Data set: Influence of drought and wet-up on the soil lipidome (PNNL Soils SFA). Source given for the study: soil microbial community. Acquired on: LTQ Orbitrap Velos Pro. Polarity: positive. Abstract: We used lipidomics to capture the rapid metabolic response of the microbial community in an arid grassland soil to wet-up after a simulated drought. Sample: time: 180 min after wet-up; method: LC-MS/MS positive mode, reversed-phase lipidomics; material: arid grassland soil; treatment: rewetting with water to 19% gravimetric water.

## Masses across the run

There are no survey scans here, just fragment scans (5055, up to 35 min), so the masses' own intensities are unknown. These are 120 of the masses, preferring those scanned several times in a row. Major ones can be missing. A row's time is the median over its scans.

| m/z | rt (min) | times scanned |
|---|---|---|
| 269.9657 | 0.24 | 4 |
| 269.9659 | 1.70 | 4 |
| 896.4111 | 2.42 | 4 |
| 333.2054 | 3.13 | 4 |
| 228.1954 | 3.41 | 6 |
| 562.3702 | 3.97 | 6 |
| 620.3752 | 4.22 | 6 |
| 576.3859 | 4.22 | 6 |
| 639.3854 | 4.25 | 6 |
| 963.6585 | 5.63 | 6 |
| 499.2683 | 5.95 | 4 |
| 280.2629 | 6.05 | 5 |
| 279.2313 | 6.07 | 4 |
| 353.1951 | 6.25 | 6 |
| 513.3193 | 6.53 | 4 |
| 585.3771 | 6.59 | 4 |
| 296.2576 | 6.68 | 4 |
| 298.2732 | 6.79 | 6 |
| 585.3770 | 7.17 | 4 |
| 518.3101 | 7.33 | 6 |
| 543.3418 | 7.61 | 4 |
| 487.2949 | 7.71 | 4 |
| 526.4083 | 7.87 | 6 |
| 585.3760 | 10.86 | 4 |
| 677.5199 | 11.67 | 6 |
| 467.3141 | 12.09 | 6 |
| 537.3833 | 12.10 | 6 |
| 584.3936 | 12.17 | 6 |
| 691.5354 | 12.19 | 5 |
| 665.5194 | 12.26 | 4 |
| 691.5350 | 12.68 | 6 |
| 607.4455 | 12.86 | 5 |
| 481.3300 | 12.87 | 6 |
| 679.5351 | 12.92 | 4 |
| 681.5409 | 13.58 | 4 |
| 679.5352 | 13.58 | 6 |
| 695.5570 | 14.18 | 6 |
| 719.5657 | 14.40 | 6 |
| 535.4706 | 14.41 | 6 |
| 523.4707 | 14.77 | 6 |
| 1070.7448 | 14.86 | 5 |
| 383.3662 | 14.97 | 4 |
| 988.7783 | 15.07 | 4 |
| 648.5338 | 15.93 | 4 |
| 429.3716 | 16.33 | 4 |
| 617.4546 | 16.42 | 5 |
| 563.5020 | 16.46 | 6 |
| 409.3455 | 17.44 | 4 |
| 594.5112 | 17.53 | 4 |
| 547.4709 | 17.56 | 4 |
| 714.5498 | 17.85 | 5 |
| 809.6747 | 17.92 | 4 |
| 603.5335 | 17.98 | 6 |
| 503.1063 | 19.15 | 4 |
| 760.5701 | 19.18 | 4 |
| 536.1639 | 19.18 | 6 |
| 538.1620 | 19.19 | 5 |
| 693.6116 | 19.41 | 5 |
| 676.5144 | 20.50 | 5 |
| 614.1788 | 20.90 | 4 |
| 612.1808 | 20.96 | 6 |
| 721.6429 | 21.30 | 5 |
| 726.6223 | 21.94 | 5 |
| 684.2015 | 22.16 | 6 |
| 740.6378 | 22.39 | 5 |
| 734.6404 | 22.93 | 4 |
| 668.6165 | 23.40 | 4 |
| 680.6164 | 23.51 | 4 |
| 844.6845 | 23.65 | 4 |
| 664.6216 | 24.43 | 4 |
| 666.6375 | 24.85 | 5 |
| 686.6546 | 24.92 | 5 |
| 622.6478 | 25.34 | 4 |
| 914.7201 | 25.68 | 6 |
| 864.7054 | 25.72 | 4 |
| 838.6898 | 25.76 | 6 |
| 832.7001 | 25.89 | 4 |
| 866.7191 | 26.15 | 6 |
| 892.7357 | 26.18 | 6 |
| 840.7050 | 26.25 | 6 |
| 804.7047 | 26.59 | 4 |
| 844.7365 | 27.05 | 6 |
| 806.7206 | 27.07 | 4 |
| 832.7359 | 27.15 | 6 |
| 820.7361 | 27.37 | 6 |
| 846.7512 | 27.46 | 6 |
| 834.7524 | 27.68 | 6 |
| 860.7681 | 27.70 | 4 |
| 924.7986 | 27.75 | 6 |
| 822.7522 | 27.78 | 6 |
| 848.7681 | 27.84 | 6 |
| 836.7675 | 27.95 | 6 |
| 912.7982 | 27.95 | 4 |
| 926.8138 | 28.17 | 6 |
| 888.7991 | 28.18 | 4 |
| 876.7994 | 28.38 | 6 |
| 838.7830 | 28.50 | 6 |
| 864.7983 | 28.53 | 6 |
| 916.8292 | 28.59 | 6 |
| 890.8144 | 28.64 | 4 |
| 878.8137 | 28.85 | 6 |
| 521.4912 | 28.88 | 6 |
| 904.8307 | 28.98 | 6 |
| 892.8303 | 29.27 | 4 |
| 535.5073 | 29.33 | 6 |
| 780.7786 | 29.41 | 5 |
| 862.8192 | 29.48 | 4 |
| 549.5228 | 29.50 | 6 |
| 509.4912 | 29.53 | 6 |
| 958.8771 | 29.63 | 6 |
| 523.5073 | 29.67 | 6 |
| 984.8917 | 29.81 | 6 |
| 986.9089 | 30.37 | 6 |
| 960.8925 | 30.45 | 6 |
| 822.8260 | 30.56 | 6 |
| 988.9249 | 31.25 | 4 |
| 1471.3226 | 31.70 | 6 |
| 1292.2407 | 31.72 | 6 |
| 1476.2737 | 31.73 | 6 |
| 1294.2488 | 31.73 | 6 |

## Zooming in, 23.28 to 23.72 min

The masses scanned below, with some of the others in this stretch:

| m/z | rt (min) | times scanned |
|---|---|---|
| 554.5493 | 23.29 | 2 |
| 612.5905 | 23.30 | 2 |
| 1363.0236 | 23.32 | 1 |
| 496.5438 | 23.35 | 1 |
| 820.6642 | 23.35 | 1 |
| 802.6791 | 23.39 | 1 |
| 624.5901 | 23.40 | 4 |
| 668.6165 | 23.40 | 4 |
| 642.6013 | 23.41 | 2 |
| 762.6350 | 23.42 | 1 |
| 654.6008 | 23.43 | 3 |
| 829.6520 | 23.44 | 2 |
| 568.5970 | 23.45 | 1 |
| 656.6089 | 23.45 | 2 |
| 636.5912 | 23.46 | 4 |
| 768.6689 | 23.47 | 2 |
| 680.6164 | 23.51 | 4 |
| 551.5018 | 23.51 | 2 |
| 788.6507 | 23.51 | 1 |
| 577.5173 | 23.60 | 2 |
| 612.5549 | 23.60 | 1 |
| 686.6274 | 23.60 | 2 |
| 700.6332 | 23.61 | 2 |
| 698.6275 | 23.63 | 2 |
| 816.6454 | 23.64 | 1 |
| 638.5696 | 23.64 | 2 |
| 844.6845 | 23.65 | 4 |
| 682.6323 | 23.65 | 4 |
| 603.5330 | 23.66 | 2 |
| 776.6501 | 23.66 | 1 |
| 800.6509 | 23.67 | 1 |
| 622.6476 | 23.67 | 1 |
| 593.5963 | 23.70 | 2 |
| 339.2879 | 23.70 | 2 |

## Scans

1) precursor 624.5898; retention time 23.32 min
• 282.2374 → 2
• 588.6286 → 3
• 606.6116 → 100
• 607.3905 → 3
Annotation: Ion formula C39H78NO4+; adduct and structure open. This scan alone may not settle the call. Much of the strong signal is not assigned to this ion.

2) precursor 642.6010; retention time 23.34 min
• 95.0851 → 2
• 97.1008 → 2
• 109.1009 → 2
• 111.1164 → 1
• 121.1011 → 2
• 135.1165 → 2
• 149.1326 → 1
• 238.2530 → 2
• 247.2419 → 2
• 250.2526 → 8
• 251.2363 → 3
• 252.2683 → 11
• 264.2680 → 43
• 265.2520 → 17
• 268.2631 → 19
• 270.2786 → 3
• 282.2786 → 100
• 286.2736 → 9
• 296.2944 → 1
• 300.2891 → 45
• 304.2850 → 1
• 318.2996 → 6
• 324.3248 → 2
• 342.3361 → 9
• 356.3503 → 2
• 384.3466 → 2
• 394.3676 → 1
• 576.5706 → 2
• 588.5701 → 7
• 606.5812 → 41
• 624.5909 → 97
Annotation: Lipid Cer 39:0;O4 (C39H79NO5, [M+H]+); chains and positions are not fixed.
Peak assignments: m/z 250.2526 C17H32N+ | m/z 252.2683 C17H34N+ | m/z 264.2680 C18H34N+ | m/z 265.2520 C18H33O+ | m/z 268.2631 C17H34NO+ | m/z 282.2786 C18H36NO+ | m/z 286.2736 C17H36NO2+ | m/z 300.2891 C18H38NO2+ | m/z 318.2996 C18H40NO3+ | m/z 342.3361 C21H44NO2+ | m/z 588.5701 C39H74NO2+ (loss of 3 H2O) | m/z 606.5812 C39H76NO3+ (loss of 2 H2O) | m/z 624.5909 C39H78NO4+ (loss of H2O)

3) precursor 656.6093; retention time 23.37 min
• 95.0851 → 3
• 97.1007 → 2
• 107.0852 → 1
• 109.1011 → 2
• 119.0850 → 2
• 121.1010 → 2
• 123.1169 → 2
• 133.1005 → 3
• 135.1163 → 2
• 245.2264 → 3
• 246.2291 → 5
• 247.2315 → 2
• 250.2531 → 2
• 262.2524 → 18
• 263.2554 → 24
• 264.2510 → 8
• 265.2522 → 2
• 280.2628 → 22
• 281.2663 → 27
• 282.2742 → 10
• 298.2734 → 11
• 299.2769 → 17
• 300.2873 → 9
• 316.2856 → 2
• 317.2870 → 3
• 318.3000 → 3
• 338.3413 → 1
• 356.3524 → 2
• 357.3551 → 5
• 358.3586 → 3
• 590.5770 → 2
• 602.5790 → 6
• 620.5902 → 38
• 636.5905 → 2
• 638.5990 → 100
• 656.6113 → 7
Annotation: Mass differences fit H2O to 638.5990, 2 H2O to 620.5902. Formula: undetermined. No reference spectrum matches.

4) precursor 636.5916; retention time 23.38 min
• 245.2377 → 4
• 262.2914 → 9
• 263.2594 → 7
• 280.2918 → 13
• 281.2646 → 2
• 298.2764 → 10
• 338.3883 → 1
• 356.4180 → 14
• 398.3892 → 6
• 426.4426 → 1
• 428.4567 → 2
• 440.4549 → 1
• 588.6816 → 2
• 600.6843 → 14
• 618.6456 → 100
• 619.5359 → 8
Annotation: Ion formula C40H78NO4+; adduct and structure open. This scan alone may not settle the call. Much of the strong signal is not assigned to this ion.

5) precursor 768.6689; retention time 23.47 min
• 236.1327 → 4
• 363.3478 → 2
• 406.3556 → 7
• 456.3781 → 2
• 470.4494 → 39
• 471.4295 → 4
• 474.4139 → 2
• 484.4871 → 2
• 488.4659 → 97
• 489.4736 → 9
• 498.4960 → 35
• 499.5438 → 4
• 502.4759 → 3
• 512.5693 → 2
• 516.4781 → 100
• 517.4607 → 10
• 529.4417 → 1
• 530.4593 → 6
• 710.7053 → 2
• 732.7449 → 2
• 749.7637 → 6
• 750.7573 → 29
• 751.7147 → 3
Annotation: Ion formula C46H90NO7+; adduct and structure open. This scan alone may not settle the call.

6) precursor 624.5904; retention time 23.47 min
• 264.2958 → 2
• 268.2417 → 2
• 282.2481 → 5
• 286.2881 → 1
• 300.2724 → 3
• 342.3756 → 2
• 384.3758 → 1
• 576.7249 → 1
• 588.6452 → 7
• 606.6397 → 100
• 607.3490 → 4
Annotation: Appears at about the same time as scan 2, and the two masses fit one molecule, C39H79NO5, as [M+H]+ there and [M+H-H2O]+ here. The ion is then C39H78NO4+.

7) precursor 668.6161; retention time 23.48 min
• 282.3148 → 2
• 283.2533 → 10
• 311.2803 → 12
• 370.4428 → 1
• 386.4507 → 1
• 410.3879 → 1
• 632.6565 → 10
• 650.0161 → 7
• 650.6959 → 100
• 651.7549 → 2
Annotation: Tentative composition C41H82NO5+. Much of the strong signal is not assigned to this ion.

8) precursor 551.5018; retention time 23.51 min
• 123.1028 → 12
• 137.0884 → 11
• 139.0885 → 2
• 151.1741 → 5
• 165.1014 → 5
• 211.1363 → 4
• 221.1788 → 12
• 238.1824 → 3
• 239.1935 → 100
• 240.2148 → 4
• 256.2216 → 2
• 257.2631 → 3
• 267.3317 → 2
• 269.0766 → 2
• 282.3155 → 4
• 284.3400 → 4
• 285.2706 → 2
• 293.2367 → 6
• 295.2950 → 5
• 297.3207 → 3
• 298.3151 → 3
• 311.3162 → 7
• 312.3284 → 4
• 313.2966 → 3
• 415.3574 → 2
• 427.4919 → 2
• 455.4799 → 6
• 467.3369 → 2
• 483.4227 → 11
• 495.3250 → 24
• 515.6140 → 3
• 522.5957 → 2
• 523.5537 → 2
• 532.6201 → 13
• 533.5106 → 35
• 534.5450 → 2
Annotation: Ion formula C35H67O4+; adduct and structure open. This scan alone may not settle the call.

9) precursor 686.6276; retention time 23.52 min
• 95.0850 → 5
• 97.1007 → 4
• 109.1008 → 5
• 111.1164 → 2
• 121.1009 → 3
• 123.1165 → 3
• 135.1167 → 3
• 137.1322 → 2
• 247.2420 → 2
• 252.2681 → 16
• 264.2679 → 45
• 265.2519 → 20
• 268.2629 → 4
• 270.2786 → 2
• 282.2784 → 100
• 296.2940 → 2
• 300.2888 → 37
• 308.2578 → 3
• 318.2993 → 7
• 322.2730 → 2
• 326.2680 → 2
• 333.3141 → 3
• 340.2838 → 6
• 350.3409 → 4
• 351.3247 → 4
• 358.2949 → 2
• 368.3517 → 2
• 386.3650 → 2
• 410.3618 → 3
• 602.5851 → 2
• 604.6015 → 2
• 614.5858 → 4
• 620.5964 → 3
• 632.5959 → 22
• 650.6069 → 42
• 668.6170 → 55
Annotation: Tentatively the lipid Cer 41:0;O5 (C41H83NO6, [M+H]+).
Peak assignments: m/z 95.0850 C7H11+ | m/z 109.1008 C8H13+ | m/z 252.2681 C17H34N+ | m/z 264.2679 C18H34N+ | m/z 265.2519 C18H33O+ | m/z 282.2784 C18H36NO+ | m/z 300.2888 C18H38NO2+ | m/z 318.2993 C18H40NO3+ | m/z 340.2838 C20H38NO3+ | m/z 350.3409 C23H44NO+ | m/z 614.5858 C41H76NO2+ | m/z 632.5959 C41H78NO3+ (loss of 3 H2O) | m/z 650.6069 C41H80NO4+ (loss of 2 H2O) | m/z 668.6170 C41H82NO5+ (loss of H2O)

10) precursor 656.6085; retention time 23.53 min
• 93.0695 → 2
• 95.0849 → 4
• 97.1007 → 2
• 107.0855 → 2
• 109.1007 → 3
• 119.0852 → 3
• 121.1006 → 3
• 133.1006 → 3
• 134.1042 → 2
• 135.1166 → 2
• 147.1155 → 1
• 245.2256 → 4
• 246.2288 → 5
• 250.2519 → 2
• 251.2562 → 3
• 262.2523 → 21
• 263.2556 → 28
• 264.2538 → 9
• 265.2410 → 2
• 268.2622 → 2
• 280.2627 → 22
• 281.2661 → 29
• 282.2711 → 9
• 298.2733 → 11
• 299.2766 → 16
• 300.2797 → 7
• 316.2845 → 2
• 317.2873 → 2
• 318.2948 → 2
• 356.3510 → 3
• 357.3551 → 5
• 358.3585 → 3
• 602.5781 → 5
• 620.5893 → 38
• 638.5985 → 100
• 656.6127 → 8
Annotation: Tentative composition C40H80NO5+. What was isolated is the M+2 isotope of that ion.

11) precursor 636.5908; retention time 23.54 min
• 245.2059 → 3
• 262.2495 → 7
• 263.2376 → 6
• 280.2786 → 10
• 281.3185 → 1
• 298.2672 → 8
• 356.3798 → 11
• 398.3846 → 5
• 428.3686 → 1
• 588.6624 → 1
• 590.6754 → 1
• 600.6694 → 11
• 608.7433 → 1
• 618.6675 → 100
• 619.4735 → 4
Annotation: Ion formula C40H78NO4+; adduct and structure open. This scan alone may not settle the call. Much of the strong signal is not assigned to this ion.

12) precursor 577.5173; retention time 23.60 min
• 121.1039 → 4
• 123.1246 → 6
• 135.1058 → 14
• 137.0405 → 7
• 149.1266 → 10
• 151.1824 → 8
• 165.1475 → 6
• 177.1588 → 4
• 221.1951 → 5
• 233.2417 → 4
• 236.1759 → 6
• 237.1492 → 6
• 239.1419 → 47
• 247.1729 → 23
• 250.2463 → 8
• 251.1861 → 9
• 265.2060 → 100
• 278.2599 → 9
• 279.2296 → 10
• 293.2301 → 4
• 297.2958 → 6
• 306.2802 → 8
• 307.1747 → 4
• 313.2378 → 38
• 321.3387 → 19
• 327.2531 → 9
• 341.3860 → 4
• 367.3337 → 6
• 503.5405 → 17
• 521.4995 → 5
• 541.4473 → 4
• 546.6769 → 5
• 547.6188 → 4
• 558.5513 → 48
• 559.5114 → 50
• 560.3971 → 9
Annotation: Tentative composition C37H69O4+.

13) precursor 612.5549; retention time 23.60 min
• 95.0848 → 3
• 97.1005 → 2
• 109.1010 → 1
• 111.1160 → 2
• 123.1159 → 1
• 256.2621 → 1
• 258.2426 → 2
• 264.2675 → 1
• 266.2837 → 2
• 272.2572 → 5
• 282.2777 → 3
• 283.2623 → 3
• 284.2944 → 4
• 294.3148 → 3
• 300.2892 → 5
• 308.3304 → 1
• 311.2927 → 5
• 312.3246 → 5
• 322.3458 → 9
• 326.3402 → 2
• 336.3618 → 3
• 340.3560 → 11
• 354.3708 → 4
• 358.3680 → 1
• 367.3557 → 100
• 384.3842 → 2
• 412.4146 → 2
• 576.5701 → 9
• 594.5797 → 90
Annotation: Likely inorganic or metal-containing ion. This scan alone may not settle the call.

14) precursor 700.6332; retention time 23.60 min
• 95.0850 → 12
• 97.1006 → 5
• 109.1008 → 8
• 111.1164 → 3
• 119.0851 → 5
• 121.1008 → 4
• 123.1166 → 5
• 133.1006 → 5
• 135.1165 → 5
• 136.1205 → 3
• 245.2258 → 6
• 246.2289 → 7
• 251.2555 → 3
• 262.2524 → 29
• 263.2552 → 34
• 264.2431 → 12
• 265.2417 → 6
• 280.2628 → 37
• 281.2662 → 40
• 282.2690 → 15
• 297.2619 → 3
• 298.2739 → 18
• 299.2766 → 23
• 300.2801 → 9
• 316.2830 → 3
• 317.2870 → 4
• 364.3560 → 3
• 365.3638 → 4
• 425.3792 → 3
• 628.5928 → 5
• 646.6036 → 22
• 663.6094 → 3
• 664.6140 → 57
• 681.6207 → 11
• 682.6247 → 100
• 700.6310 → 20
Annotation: Tentative composition C42H84NO6+. What was isolated is the M+2 isotope of that ion.

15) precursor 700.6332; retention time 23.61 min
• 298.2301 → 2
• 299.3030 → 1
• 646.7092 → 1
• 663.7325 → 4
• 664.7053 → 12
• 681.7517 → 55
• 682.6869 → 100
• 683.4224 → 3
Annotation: Tentative composition C42H84NO6+. What was isolated is the M+2 isotope of that ion.

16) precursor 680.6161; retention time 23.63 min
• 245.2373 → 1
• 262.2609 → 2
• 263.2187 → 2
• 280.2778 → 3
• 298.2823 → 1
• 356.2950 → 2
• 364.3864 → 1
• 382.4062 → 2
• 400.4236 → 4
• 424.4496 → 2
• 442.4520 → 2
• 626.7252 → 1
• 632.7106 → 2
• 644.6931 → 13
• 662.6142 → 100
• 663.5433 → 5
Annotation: Tentative composition C42H82NO5+.

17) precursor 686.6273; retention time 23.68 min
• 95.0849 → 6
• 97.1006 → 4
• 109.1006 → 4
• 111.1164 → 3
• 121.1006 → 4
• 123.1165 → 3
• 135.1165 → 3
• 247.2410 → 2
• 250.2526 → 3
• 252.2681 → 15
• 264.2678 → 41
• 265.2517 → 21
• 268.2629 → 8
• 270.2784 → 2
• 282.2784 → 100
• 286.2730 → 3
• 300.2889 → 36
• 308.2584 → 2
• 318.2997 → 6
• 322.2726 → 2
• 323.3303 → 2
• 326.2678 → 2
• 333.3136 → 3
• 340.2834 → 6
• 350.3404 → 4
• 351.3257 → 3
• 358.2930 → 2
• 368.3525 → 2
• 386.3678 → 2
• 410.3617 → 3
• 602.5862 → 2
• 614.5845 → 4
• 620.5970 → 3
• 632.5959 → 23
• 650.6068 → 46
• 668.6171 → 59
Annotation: Tentatively the lipid Cer 41:0;O5 (C41H83NO6, [M+H]+).
Peak assignments: m/z 95.0849 C7H11+ | m/z 97.1006 C7H13+ | m/z 109.1006 C8H13+ | m/z 252.2681 C17H34N+ | m/z 264.2678 C18H34N+ | m/z 265.2517 C18H33O+ | m/z 268.2629 C17H34NO+ | m/z 282.2784 C18H36NO+ | m/z 300.2889 C18H38NO2+ | m/z 318.2997 C18H40NO3+ | m/z 340.2834 C20H38NO3+ | m/z 350.3404 C23H44NO+ | m/z 614.5845 C41H76NO2+ | m/z 632.5959 C41H78NO3+ (loss of 3 H2O) | m/z 650.6068 C41H80NO4+ (loss of 2 H2O) | m/z 668.6171 C41H82NO5+ (loss of H2O)

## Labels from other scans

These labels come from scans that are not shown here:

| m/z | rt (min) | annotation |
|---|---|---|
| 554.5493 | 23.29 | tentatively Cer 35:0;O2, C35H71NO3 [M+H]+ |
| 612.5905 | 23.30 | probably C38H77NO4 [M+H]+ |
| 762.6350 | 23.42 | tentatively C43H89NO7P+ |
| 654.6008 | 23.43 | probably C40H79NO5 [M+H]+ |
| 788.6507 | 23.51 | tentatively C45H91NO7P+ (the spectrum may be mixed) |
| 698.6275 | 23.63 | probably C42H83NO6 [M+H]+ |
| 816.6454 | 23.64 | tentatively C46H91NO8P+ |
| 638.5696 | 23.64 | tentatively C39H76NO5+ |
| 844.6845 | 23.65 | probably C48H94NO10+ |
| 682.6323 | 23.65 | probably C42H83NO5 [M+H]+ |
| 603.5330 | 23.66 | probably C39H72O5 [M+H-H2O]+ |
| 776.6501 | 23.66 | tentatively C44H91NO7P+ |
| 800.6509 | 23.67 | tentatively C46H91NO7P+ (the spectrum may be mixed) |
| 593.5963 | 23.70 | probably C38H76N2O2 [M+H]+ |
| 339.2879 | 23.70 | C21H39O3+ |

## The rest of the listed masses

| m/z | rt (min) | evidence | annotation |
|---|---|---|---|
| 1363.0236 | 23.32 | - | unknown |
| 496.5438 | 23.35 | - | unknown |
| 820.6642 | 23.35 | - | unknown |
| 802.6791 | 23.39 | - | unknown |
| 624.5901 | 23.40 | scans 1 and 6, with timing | probably [M+H-H2O]+ of the molecule that gives 642.6013 (Cer 39:0;O4) |
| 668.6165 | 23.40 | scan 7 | tentatively C41H82NO5+ (the spectrum may be mixed) |
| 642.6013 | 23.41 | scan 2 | Cer 39:0;O4, C39H79NO5 [M+H]+ |
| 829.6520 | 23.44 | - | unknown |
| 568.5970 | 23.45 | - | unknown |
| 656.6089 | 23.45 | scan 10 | perhaps an isotope peak of C40H80NO5+ |
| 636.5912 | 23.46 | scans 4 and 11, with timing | probably [M+H-H2O]+ of the molecule that gives 654.6008 (C40H79NO5) |
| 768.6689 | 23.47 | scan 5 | probably C46H90NO7+ |
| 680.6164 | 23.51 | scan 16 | tentatively C42H82NO5+ |
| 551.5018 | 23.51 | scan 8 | probably C35H67O4+ |
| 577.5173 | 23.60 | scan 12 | tentatively C37H69O4+ |
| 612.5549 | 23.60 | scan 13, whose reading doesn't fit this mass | unknown |
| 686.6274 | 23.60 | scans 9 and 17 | tentatively Cer 41:0;O5, C41H83NO6 [M+H]+ |
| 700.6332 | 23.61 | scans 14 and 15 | perhaps an isotope peak of C42H84NO6+ |
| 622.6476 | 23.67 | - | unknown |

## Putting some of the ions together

- At 23.41 min, 2 masses probably come from one molecule, Cer 39:0;O4 (C39H79NO5): 642.6013 [M+H]+ and 624.5901 [M+H-H2O]+.
- At 23.43 min, 2 masses probably come from one molecule, C40H79NO5: 654.6008 [M+H]+ and 636.5912 [M+H-H2O]+.